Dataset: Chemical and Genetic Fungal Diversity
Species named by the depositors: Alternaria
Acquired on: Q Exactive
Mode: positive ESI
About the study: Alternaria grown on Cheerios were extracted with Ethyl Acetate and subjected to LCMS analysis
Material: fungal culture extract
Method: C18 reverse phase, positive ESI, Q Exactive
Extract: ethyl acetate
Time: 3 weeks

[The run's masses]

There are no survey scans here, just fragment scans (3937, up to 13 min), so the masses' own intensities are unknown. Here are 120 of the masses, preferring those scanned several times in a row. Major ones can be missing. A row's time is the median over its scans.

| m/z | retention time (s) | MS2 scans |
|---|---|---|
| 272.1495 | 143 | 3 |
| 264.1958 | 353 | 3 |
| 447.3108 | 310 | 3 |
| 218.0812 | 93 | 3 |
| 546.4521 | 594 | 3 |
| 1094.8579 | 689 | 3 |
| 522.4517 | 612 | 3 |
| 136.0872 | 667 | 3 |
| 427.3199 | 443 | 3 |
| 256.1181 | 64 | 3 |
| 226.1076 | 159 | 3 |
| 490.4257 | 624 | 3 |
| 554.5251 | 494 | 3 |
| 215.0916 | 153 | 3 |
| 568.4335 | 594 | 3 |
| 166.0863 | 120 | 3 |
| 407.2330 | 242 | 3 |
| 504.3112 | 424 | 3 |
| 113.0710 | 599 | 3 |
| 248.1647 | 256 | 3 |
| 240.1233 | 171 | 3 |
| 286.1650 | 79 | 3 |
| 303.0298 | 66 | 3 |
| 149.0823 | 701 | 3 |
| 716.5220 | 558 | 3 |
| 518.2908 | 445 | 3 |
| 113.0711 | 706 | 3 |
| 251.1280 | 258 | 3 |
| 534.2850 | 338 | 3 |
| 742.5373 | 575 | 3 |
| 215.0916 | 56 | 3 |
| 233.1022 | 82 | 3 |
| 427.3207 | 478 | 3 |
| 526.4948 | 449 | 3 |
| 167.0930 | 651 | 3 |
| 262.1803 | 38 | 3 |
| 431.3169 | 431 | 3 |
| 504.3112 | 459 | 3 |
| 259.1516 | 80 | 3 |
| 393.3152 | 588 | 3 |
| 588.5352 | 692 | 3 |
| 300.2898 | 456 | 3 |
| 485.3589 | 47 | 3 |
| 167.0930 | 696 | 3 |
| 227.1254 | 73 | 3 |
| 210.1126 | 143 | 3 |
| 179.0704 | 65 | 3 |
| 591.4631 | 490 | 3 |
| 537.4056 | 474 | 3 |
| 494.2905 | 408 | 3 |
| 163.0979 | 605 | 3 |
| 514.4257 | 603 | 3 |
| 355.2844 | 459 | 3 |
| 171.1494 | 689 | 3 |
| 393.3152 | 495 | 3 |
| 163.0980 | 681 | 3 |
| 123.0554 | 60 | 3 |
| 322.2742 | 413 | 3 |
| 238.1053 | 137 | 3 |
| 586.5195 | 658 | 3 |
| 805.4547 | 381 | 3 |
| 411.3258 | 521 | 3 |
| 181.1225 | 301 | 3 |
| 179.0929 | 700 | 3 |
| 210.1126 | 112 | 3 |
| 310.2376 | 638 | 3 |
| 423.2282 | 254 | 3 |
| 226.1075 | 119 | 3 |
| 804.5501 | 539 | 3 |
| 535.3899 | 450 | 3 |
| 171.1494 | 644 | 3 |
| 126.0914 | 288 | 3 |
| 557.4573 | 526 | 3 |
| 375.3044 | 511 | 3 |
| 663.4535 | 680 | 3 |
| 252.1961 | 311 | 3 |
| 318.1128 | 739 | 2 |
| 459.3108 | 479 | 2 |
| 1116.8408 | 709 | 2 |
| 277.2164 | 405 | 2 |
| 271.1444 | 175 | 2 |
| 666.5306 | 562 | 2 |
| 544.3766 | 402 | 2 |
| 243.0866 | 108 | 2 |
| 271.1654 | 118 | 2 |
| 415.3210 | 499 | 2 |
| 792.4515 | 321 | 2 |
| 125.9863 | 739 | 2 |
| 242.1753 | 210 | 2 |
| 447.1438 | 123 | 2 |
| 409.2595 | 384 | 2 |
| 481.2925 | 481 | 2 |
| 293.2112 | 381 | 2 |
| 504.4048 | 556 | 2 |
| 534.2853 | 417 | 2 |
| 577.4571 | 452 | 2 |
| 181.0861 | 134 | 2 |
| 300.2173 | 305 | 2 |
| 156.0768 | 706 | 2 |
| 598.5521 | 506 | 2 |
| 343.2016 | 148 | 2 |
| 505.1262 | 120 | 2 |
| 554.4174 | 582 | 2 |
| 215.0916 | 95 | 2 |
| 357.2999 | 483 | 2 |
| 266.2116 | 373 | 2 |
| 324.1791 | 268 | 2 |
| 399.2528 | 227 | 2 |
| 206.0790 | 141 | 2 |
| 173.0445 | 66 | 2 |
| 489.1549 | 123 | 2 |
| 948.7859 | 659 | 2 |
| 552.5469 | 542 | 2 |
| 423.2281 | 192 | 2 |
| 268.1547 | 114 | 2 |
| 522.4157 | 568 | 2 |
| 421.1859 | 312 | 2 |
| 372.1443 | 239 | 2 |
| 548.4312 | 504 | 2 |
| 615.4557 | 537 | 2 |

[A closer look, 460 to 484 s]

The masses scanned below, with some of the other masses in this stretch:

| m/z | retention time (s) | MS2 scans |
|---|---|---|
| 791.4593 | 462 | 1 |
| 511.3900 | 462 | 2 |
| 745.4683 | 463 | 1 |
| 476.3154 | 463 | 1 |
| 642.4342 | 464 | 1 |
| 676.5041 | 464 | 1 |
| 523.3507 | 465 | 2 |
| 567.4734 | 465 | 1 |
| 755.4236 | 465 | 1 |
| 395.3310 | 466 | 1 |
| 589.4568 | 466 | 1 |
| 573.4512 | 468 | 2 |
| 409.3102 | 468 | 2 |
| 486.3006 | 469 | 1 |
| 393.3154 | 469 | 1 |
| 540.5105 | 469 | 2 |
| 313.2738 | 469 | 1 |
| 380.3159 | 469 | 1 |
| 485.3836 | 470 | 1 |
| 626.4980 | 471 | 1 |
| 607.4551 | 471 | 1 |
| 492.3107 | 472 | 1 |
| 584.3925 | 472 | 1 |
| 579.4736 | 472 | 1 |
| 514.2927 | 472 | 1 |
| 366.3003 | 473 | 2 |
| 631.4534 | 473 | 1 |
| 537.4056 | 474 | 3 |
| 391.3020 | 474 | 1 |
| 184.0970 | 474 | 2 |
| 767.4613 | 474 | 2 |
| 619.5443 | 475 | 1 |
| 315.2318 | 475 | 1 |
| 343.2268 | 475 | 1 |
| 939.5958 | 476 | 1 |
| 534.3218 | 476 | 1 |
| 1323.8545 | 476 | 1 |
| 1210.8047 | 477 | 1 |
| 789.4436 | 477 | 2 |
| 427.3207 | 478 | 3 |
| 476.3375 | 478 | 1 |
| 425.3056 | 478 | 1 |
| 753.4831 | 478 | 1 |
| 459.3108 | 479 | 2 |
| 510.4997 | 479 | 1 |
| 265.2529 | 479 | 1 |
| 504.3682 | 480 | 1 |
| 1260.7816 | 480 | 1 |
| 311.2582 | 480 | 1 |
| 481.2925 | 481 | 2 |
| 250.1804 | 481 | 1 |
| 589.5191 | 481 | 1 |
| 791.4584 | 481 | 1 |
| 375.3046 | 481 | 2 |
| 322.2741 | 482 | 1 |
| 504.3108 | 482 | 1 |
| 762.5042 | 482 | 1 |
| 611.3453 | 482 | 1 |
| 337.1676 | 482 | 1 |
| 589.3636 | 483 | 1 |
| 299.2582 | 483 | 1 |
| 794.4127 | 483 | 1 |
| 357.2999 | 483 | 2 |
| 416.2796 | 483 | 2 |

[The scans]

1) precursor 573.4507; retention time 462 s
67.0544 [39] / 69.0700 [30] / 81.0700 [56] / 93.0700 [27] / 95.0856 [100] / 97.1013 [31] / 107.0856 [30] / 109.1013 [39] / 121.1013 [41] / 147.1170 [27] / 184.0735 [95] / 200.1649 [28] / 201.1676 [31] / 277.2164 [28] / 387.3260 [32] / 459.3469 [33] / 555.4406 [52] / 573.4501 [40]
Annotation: The ion is best explained as C36H61O5+.
Peaks: 67.0544 C5H7+; 69.0700 C5H9+; 81.0700 C6H9+; 93.0700 C7H9+; 95.0856 C7H11+; 97.1013 C7H13+; 107.0856 C8H11+; 109.1013 C8H13+; 121.1013 C9H13+; 147.1170 C11H15+; 277.2164 C18H29O2+; 387.3260 C26H43O2+; 459.3469 C29H47O4+; 555.4406 C36H59O4+ (H2O lost); 573.4501 C36H61O5+ precursor

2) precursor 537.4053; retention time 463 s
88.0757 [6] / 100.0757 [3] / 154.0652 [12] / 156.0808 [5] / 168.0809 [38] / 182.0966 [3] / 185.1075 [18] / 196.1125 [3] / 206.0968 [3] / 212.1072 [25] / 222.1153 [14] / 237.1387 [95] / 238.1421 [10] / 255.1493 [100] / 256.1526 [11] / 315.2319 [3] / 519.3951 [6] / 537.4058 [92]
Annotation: Ion C34H53N2O3+; neutral C34H52N2O3, RDBE 10; structure open.
Peaks: 88.0757 C4H10NO+; 154.0652 C11H8N+; 156.0808 C11H10N+; 168.0809 C12H10N+; 185.1075 C12H13N2+; 212.1072 C14H14NO+; 222.1153 C15H14N2+•; 237.1387 C16H17N2+; 255.1493 C16H19N2O+; 519.3951 C34H51N2O2+ (H2O lost); 537.4058 C34H53N2O3+ precursor

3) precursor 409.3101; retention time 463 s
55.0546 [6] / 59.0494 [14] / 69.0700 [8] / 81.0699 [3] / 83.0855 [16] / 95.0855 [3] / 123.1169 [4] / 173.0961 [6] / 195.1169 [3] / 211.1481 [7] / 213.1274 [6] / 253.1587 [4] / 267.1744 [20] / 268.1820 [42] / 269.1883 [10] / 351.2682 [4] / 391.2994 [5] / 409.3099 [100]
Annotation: The ion is C28H41O2+. Estimated probability 0.97. Class: Steroids and steroid derivatives.
Peaks: 55.0546 C4H7+; 59.0494 C3H7O+; 69.0700 C5H9+; 81.0699 C6H9+; 83.0855 C6H11+; 95.0855 C7H11+; 123.1169 C9H15+; 173.0961 C12H13O+; 195.1169 C15H15+; 211.1481 C16H19+; 213.1274 C15H17O+; 253.1587 C18H21O+; 267.1744 C19H23O+; 268.1820 C19H24O+•; 351.2682 C25H35O+ (C3H6O lost); 391.2994 C28H39O+ (H2O lost); 409.3099 C28H41O2+ precursor

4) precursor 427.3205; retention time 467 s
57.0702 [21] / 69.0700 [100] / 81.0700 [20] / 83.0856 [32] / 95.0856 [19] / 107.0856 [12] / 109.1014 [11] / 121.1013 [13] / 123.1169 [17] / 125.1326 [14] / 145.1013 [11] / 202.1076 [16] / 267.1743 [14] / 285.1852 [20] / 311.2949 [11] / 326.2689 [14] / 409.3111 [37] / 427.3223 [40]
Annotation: The ion is C28H43O3+. Estimated probability 1.00. Class: Steroids and steroid derivatives.
Peaks: 57.0702 C4H9+; 69.0700 C5H9+; 81.0700 C6H9+; 83.0856 C6H11+; 95.0856 C7H11+; 107.0856 C8H11+; 109.1014 C8H13+; 121.1013 C9H13+; 123.1169 C9H15+; 125.1326 C9H17+; 145.1013 C11H13+; 267.1743 C19H23O+; 285.1852 C19H25O2+; 311.2949 C20H39O2+; 409.3111 C28H41O2+ (H2O lost); 427.3223 C28H43O3+ precursor

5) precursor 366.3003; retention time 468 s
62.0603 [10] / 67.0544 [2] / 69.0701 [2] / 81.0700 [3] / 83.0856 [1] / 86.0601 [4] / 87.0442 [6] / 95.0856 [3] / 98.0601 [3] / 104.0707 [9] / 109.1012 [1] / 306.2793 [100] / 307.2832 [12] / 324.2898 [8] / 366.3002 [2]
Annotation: Likely formula C22H39NO3 ([M+H]+, ion C22H40NO3+). Estimated probability 0.84.
Structure candidates for C22H39NO3 [M+H]+, most likely first: 0.22 CCCCCC=CCC=CCCCCCCCC(=O)NCCOC(C)=O (in silico); 0.78 not listed
Peaks: 62.0603 C2H8NO+; 87.0442 C4H7O2+; 104.0707 C4H10NO2+; 306.2793 C20H36NO+ (C2H4O2 lost); 324.2898 C20H38NO2+ (C2H2O lost); 366.3002 C22H40NO3+ precursor

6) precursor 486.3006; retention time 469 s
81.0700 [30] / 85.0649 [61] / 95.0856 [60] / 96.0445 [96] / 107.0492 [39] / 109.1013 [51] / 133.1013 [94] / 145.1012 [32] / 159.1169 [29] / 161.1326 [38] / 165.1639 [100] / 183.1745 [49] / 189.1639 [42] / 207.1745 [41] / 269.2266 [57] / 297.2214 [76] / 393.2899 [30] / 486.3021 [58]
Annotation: The ion is C32H40NO3+. This ion alone may not settle the call. Estimated probability 0.94.
Peaks: 81.0700 C6H9+; 85.0649 C5H9O+; 95.0856 C7H11+; 96.0445 C5H6NO+; 107.0492 C7H7O+; 109.1013 C8H13+; 133.1013 C10H13+; 145.1012 C11H13+; 159.1169 C12H15+; 161.1326 C12H17+; 165.1639 C12H21+; 183.1745 C12H23O+; 189.1639 C14H21+; 207.1745 C14H23O+; 269.2266 C20H29+; 297.2214 C21H29O+; 486.3021 C32H40NO3+ precursor

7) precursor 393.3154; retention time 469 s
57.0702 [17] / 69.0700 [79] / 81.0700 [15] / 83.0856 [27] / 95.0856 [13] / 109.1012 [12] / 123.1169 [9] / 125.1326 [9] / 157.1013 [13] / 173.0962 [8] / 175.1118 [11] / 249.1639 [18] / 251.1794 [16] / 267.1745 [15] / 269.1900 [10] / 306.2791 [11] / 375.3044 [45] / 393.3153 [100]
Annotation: The ion is C28H41O+. Estimated probability 0.96.
Peaks: 57.0702 C4H9+; 69.0700 C5H9+; 81.0700 C6H9+; 83.0856 C6H11+; 95.0856 C7H11+; 109.1012 C8H13+; 123.1169 C9H15+; 125.1326 C9H17+; 157.1013 C12H13+; 173.0962 C12H13O+; 175.1118 C12H15O+; 249.1639 C19H21+; 251.1794 C19H23+; 267.1745 C19H23O+; 269.1900 C19H25O+; 375.3044 C28H39+ (H2O lost); 393.3153 C28H41O+ precursor

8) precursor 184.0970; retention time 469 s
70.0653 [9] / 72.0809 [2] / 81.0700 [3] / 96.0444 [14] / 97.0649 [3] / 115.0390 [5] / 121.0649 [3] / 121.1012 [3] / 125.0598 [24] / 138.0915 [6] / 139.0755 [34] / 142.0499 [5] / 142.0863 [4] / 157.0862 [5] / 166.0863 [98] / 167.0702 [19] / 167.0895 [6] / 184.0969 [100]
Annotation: Likely formula C9H13NO3 ([M+H]+, ion C9H14NO3+). Estimated probability 0.80.
Structure candidates for C9H13NO3 [M+H]+, most likely first: 0.16 3-Aipta, CC(=O)C1=C(O)C(C(C)C)NC1=O; 0.84 not listed
Peaks: 70.0653 C4H8N+; 96.0444 C5H6NO+ (C4H8O2 lost); 115.0390 C5H7O3+ (C4H7N lost); 125.0598 C7H9O2+ (C2H5NO lost); 138.0915 C8H12NO+ (CH2O2 lost); 139.0755 C8H11O2+ (CH3NO lost); 142.0499 C6H8NO3+ (C3H6 lost); 142.0863 C7H12NO2+ (C2H2O lost); 157.0862 C8H13O3+ (HCN lost); 166.0863 C9H12NO2+ (H2O lost); 167.0702 C9H11O3+ (NH3 lost); 184.0969 C9H14NO3+ precursor

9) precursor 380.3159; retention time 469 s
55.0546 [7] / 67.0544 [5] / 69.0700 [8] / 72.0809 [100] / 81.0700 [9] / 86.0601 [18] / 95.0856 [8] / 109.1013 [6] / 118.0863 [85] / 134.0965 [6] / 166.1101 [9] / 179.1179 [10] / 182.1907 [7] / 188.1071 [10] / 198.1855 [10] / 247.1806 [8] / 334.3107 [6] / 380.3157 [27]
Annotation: Likely formula C23H41NO3 ([M+H]+, ion C23H42NO3+). Estimated probability 0.93. Class: Carboxylic acids and derivatives.
Peaks: 55.0546 C4H7+; 67.0544 C5H7+; 69.0700 C5H9+; 72.0809 C4H10N+; 81.0700 C6H9+; 86.0601 C4H8NO+; 95.0856 C7H11+; 109.1013 C8H13+; 118.0863 C5H12NO2+; 134.0965 C9H12N+; 182.1907 C12H24N+; 188.1071 C12H14NO+; 198.1855 C12H24NO+; 334.3107 C22H40NO+ (CH2O2 lost); 380.3157 C23H42NO3+ precursor

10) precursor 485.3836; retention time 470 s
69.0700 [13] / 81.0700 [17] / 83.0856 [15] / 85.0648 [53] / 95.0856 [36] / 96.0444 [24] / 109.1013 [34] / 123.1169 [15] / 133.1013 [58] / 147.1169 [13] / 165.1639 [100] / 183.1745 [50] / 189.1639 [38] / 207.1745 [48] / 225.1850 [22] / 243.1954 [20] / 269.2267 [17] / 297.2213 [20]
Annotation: The ion is C28H53O6+. Estimated probability 0.96.
Peaks: 69.0700 C5H9+; 81.0700 C6H9+; 83.0856 C6H11+; 85.0648 C5H9O+; 95.0856 C7H11+; 109.1013 C8H13+; 123.1169 C9H15+; 133.1013 C10H13+; 147.1169 C11H15+; 165.1639 C12H21+; 183.1745 C12H23O+; 189.1639 C14H21+; 207.1745 C14H23O+; 225.1850 C14H25O2+; 243.1954 C14H27O3+

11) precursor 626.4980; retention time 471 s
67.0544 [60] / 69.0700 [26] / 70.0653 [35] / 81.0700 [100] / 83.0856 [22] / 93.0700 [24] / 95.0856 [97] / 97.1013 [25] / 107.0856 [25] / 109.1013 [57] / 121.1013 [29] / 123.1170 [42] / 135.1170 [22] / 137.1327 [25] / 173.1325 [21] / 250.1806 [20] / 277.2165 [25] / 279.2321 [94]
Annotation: The ion is C36H68NO7+. Estimated probability 0.95.
Peaks: 67.0544 C5H7+; 69.0700 C5H9+; 81.0700 C6H9+; 83.0856 C6H11+; 93.0700 C7H9+; 95.0856 C7H11+; 97.1013 C7H13+; 107.0856 C8H11+; 109.1013 C8H13+; 121.1013 C9H13+; 123.1170 C9H15+; 135.1170 C10H15+; 137.1327 C10H17+; 173.1325 C13H17+; 250.1806 C15H24NO2+; 277.2165 C18H29O2+; 279.2321 C18H31O2+

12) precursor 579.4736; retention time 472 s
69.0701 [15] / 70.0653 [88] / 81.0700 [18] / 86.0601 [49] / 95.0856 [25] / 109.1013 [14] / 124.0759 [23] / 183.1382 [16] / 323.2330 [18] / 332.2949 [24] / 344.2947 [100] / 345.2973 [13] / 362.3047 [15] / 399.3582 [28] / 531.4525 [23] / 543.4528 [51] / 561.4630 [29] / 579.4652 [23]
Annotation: Tentative composition C34H63N2O5+. Estimated probability 0.78.
Peaks: 69.0701 C5H9+; 70.0653 C4H8N+; 81.0700 C6H9+; 86.0601 C4H8NO+; 95.0856 C7H11+; 109.1013 C8H13+; 124.0759 C7H10NO+; 183.1382 C11H19O2+; 323.2330 C18H31N2O3+; 332.2949 C22H38NO+; 344.2947 C23H38NO+; 362.3047 C23H40NO2+; 399.3582 C23H47N2O3+; 531.4525 C33H59N2O3+ (CH4O2 lost); 543.4528 C34H59N2O3+ (2 H2O lost); 561.4630 C34H61N2O4+ (H2O lost)

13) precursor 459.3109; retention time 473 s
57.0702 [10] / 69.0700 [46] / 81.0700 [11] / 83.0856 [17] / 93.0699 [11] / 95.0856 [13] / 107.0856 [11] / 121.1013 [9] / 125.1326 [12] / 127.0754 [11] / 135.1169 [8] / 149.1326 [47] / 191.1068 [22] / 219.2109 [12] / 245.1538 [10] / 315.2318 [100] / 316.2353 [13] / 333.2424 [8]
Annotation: The ion is C28H43O5+. Estimated probability 0.98. Class: Prenol lipids.
Peaks: 57.0702 C4H9+; 69.0700 C5H9+; 81.0700 C6H9+; 83.0856 C6H11+; 93.0699 C7H9+; 95.0856 C7H11+; 107.0856 C8H11+; 121.1013 C9H13+; 125.1326 C9H17+; 127.0754 C7H11O2+; 135.1169 C10H15+; 149.1326 C11H17+; 191.1068 C12H15O2+; 219.2109 C16H27+; 245.1538 C16H21O2+; 315.2318 C21H31O2+; 333.2424 C21H33O3+

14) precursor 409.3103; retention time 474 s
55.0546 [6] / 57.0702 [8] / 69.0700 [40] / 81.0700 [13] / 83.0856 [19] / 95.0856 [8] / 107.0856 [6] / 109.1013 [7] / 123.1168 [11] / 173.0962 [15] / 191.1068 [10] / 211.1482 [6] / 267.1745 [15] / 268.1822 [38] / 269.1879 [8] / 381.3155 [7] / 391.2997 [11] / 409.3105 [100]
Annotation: Tentative composition C28H41O2+. Estimated probability 0.81.
Peaks: 55.0546 C4H7+; 57.0702 C4H9+; 69.0700 C5H9+; 81.0700 C6H9+; 83.0856 C6H11+; 95.0856 C7H11+; 107.0856 C8H11+; 109.1013 C8H13+; 123.1168 C9H15+; 173.0962 C12H13O+; 191.1068 C12H15O2+; 211.1482 C16H19+; 267.1745 C19H23O+; 268.1822 C19H24O+•; 381.3155 C27H41O+ (CO lost); 391.2997 C28H39O+ (H2O lost); 409.3105 C28H41O2+ precursor

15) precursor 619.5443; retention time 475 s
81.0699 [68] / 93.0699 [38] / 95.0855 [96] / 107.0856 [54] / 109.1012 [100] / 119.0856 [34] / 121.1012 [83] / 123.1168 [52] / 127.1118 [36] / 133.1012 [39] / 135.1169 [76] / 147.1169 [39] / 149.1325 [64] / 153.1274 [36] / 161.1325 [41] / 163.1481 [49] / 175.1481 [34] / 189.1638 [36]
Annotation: The ion is best explained as C43H71O2+.
Peaks: 81.0699 C6H9+; 93.0699 C7H9+; 95.0855 C7H11+; 107.0856 C8H11+; 109.1012 C8H13+; 119.0856 C9H11+; 121.1012 C9H13+; 123.1168 C9H15+; 127.1118 C8H15O+; 133.1012 C10H13+; 135.1169 C10H15+; 147.1169 C11H15+; 149.1325 C11H17+; 153.1274 C10H17O+; 161.1325 C12H17+; 163.1481 C12H19+; 175.1481 C13H19+; 189.1638 C14H21+

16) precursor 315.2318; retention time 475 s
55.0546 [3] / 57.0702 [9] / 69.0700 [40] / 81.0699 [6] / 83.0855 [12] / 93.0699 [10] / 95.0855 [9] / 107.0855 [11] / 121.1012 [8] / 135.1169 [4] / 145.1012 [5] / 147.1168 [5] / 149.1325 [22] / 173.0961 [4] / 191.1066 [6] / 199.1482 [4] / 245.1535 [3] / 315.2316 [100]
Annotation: The ion is C21H31O2+. Estimated probability 1.00.
Peaks: 55.0546 C4H7+; 57.0702 C4H9+; 69.0700 C5H9+; 81.0699 C6H9+; 83.0855 C6H11+; 93.0699 C7H9+; 95.0855 C7H11+; 107.0855 C8H11+; 121.1012 C9H13+; 135.1169 C10H15+; 145.1012 C11H13+; 147.1168 C11H15+; 149.1325 C11H17+; 173.0961 C12H13O+; 191.1066 C12H15O2+; 199.1482 C15H19+; 245.1535 C16H21O2+ (C5H10 lost); 315.2316 C21H31O2+ precursor

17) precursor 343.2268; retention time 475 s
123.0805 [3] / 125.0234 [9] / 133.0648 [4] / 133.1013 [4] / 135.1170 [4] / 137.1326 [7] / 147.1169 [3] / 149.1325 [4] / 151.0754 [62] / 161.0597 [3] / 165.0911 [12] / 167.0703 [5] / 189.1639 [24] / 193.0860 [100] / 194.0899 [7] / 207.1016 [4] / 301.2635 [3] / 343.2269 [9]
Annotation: The ion is C22H31O3+. Estimated probability 0.98.
Peaks: 125.0234 C6H5O3+; 133.0648 C9H9O+; 133.1013 C10H13+; 137.1326 C10H17+; 149.1325 C11H17+; 151.0754 C9H11O2+; 165.0911 C10H13O2+; 167.0703 C9H11O3+; 189.1639 C14H21+; 193.0860 C11H13O3+; 343.2269 C22H31O3+ precursor

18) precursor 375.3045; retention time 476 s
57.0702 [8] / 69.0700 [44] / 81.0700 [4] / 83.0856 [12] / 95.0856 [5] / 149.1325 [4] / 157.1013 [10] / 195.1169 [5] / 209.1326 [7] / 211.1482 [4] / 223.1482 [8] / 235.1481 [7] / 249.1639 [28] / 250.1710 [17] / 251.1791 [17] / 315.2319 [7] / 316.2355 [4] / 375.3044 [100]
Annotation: The ion is C28H39+. Estimated probability 1.00.
Peaks: 57.0702 C4H9+; 69.0700 C5H9+; 81.0700 C6H9+; 83.0856 C6H11+; 95.0856 C7H11+; 149.1325 C11H17+; 157.1013 C12H13+; 195.1169 C15H15+; 209.1326 C16H17+; 211.1482 C16H19+; 223.1482 C17H19+; 235.1481 C18H19+; 249.1639 C19H21+; 250.1710 C19H22+•; 251.1791 C19H23+; 375.3044 C28H39+ precursor

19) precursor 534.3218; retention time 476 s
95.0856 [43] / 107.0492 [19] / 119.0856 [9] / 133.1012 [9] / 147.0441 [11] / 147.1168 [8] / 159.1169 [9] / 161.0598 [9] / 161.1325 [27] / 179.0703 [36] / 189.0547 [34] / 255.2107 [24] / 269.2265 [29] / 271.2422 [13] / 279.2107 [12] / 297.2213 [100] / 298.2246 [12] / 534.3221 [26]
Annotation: Formula only (level 4): ion C33H44NO5+; adduct uncertain.
Peaks: 95.0856 C7H11+; 107.0492 C7H7O+; 119.0856 C9H11+; 133.1012 C10H13+; 147.0441 C9H7O2+; 147.1168 C11H15+; 159.1169 C12H15+; 161.0598 C10H9O2+; 161.1325 C12H17+; 179.0703 C10H11O3+; 189.0547 C11H9O3+; 255.2107 C19H27+; 269.2265 C20H29+; 271.2422 C20H31+; 279.2107 C21H27+; 297.2213 C21H29O+; 534.3221 C33H44NO5+ precursor

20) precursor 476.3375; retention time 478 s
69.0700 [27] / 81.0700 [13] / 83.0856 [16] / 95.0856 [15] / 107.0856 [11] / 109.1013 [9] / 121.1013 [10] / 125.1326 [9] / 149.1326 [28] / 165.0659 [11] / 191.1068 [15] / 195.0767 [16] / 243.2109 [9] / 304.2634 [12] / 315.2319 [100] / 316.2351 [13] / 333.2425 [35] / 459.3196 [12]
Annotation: [M+NH4]+ of C28H42O5; a weak lead is Chaxine B, CC(C)C(C)C=CC(C)C1CCC2C(=CC(=O)OC3(C)CCC(O)CC3=O)C(=O)CCC21C or something close to it. Estimated probability 0.51.
Structure candidates for C28H42O5 [M+NH4]+, most likely first: 0.41 Chaxine B, CC(C)C(C)C=CC(C)C1CCC2C(=CC(=O)OC3(C)CCC(O)CC3=O)C(=O)CCC21C; 0.06 CC(C)C(C)C=CC(C)C1CCC2C(=CC(=O)OC3CCC(C)(O)C(=O)C3)C(=O)CCC21C; 0.53 not listed
Peaks: 69.0700 C5H9+; 81.0700 C6H9+; 83.0856 C6H11+; 95.0856 C7H11+; 107.0856 C8H11+; 109.1013 C8H13+; 121.1013 C9H13+; 125.1326 C9H17+; 149.1326 C11H17+; 191.1068 C12H15O2+; 243.2109 C18H27+; 304.2634 C20H34NO+; 315.2319 C21H31O2+; 333.2425 C21H33O3+

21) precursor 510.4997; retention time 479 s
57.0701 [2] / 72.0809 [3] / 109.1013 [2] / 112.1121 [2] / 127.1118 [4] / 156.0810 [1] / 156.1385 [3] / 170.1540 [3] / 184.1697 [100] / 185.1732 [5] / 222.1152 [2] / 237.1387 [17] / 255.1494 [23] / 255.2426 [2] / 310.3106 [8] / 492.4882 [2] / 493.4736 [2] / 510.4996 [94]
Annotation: Likely formula C31H63N3O2 ([M+H]+, ion C31H64N3O2+). Estimated probability 0.95.
Structure candidates for C31H63N3O2 [M+H]+, most likely first: 0.20 CCCCCCCCCCCCCCCC(=O)NCCCCNCCCNC(=O)CCCCCCC (in silico); 0.80 not listed
Peaks: 127.1118 C8H15O+; 184.1697 C11H22NO+; 310.3106 C20H40NO+; 510.4996 C31H64N3O2+ precursor

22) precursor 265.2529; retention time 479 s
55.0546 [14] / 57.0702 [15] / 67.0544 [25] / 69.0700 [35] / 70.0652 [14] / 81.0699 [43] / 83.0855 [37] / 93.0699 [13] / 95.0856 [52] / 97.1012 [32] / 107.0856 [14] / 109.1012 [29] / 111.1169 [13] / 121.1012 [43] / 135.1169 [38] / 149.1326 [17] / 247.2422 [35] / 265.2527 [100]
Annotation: Precursor ion composition C18H33O+; no structure assigned.
Peaks: 55.0546 C4H7+; 57.0702 C4H9+; 67.0544 C5H7+; 69.0700 C5H9+; 81.0699 C6H9+; 83.0855 C6H11+; 93.0699 C7H9+; 95.0856 C7H11+; 97.1012 C7H13+; 107.0856 C8H11+; 109.1012 C8H13+; 111.1169 C8H15+; 121.1012 C9H13+; 135.1169 C10H15+; 149.1326 C11H17+; 247.2422 C18H31+ (H2O lost); 265.2527 C18H33O+ precursor

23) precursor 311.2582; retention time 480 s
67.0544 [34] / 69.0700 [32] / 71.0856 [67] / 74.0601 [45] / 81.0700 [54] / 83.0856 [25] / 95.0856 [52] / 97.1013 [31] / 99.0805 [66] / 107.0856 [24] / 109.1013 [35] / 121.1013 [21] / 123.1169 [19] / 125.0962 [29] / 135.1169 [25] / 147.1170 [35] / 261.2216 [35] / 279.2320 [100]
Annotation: The ion is C19H35O3+. Possibly formed in the source. Estimated probability 1.00.
Peaks: 67.0544 C5H7+; 69.0700 C5H9+; 71.0856 C5H11+; 81.0700 C6H9+; 83.0856 C6H11+; 95.0856 C7H11+; 97.1013 C7H13+; 99.0805 C6H11O+; 107.0856 C8H11+; 109.1013 C8H13+; 121.1013 C9H13+; 123.1169 C9H15+; 125.0962 C8H13O+; 135.1169 C10H15+; 147.1170 C11H15+; 261.2216 C18H29O+; 279.2320 C18H31O2+ (CH4O lost)

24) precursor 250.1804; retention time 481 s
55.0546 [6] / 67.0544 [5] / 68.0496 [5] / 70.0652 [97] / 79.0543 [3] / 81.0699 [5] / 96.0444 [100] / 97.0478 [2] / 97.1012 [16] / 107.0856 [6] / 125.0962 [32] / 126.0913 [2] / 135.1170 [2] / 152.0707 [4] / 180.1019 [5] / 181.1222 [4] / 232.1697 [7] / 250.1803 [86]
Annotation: The ion is C15H24NO2+. Estimated probability 1.00. Class: Organooxygen compounds.
Peaks: 55.0546 C4H7+; 67.0544 C5H7+; 68.0496 C4H6N+; 70.0652 C4H8N+; 81.0699 C6H9+; 96.0444 C5H6NO+; 97.1012 C7H13+; 107.0856 C8H11+; 125.0962 C8H13O+; 180.1019 C10H14NO2+ (C5H10 lost); 181.1222 C11H17O2+ (C4H7N lost); 232.1697 C15H22NO+ (H2O lost); 250.1803 C15H24NO2+ precursor

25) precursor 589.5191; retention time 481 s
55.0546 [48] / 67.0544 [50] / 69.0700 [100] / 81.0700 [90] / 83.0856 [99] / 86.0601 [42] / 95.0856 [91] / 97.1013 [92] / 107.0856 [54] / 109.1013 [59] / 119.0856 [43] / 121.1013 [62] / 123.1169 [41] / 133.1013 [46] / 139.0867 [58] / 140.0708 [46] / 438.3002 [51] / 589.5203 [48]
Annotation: Fragments with one fitting formula: 140.0708 C7H10NO2+, 139.0867 C7H11N2O+, 133.1013 C10H13+, 123.1169 C9H15+, 121.1013 C9H13+, 119.0856 C9H11+, 109.1013 C8H13+, 107.0856 C8H11+, 97.1013 C7H13+, 95.0856 C7H11+, 86.0601 C4H8NO+, 83.0856 C6H11+, 81.0700 C6H9+, 69.0700 C5H9+, 67.0544 C5H7+, 55.0546 C4H7+.

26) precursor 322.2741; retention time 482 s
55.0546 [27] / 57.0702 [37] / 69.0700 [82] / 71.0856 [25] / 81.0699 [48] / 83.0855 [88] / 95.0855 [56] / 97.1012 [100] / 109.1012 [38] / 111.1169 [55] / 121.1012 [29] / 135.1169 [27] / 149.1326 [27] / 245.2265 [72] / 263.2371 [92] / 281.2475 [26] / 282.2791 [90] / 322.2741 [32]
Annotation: The ion is C20H36NO2+. Estimated probability 0.97.
Peaks: 55.0546 C4H7+; 57.0702 C4H9+; 69.0700 C5H9+; 71.0856 C5H11+; 81.0699 C6H9+; 83.0855 C6H11+; 95.0855 C7H11+; 97.1012 C7H13+; 109.1012 C8H13+; 111.1169 C8H15+; 121.1012 C9H13+; 135.1169 C10H15+; 149.1326 C11H17+; 245.2265 C18H29+ (C2H7NO2 lost); 263.2371 C18H31O+ (C2H5NO lost); 281.2475 C18H33O2+ (C2H3N lost); 322.2741 C20H36NO2+ precursor

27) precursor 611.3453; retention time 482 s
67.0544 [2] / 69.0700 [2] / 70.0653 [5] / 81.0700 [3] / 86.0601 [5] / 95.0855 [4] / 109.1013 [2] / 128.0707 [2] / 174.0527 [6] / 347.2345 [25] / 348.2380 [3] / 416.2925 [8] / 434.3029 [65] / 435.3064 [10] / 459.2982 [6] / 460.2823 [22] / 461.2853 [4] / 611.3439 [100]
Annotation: Ranked ion formulas (unconfirmed): C36H48N2NaO5+, score 0.14. Fragments with one fitting formula: 95.0855 C7H11+, 86.0601 C4H8NO+, 70.0653 C4H8N+.

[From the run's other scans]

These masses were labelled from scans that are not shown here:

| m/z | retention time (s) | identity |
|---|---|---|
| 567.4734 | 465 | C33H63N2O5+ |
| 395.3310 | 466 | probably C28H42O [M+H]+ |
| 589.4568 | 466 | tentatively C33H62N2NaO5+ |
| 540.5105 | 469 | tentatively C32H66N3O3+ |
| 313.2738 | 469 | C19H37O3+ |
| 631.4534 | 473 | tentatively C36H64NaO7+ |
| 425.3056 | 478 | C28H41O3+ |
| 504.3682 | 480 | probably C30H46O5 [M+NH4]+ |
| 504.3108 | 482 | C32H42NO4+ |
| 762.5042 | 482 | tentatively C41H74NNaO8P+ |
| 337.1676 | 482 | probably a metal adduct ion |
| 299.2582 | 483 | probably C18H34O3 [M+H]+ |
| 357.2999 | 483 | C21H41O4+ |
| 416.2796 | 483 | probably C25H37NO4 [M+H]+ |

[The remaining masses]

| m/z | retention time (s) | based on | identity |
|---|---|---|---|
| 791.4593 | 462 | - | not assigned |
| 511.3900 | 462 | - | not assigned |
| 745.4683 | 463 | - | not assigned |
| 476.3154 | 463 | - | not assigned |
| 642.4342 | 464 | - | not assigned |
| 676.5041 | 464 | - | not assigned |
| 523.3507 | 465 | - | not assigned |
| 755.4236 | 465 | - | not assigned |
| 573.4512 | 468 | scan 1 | C36H61O5+ |
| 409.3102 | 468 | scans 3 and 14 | C28H41O2+ |
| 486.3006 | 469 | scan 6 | probably C32H40NO3+ |
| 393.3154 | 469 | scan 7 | C28H41O+ |
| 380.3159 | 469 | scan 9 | probably C23H41NO3 [M+H]+ |
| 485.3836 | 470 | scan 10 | C28H53O6+ |
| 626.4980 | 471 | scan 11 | C36H68NO7+ |
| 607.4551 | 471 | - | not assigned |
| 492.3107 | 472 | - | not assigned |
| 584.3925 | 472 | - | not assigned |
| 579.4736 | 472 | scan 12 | tentatively C34H63N2O5+ |
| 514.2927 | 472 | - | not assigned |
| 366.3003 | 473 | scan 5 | probably C22H39NO3 [M+H]+ |
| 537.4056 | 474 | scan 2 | C34H53N2O3+ |
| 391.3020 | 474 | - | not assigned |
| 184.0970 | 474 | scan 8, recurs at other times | probably C9H13NO3 [M+H]+ (perhaps background, or a peak's tail) |
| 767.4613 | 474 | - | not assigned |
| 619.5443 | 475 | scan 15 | C43H71O2+ |
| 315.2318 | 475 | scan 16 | C21H31O2+ |
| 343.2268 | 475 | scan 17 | C22H31O3+ |
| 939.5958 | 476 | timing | probably [2M+Na]+ of the molecule that gives 476.3375 (tentatively Chaxine B or an isomer) |
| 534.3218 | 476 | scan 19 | C33H44NO5+ |
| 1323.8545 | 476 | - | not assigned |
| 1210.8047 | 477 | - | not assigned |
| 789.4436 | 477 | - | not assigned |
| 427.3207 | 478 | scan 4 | C28H43O3+ |
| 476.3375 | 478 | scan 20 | tentatively Chaxine B or an isomer, C28H42O5 [M+NH4]+ |
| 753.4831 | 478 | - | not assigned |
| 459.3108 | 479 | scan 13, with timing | probably [M+H]+ of the molecule that gives 476.3375 (tentatively Chaxine B or an isomer) |
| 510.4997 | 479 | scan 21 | probably C31H63N3O2 [M+H]+ |
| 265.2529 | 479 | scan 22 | C18H33O+ |
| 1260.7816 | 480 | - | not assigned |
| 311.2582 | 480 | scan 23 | C19H35O3+ |
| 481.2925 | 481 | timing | probably [M+Na]+ of the molecule that gives 476.3375 (tentatively Chaxine B or an isomer) |
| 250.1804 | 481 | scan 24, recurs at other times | C15H24NO2+ (perhaps background, or a peak's tail) |
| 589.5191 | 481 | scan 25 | not assigned |
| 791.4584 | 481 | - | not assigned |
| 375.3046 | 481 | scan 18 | C28H39+ |
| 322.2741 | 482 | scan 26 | C20H36NO2+ |
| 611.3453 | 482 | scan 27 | not assigned |
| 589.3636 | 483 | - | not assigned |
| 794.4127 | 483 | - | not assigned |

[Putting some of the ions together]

- At 478 s, 4 masses probably come from one molecule, tentatively Chaxine B or an isomer (C28H42O5): 476.3375 [M+NH4]+, 459.3108 [M+H]+, 481.2925 [M+Na]+ and 939.5958 [2M+Na]+.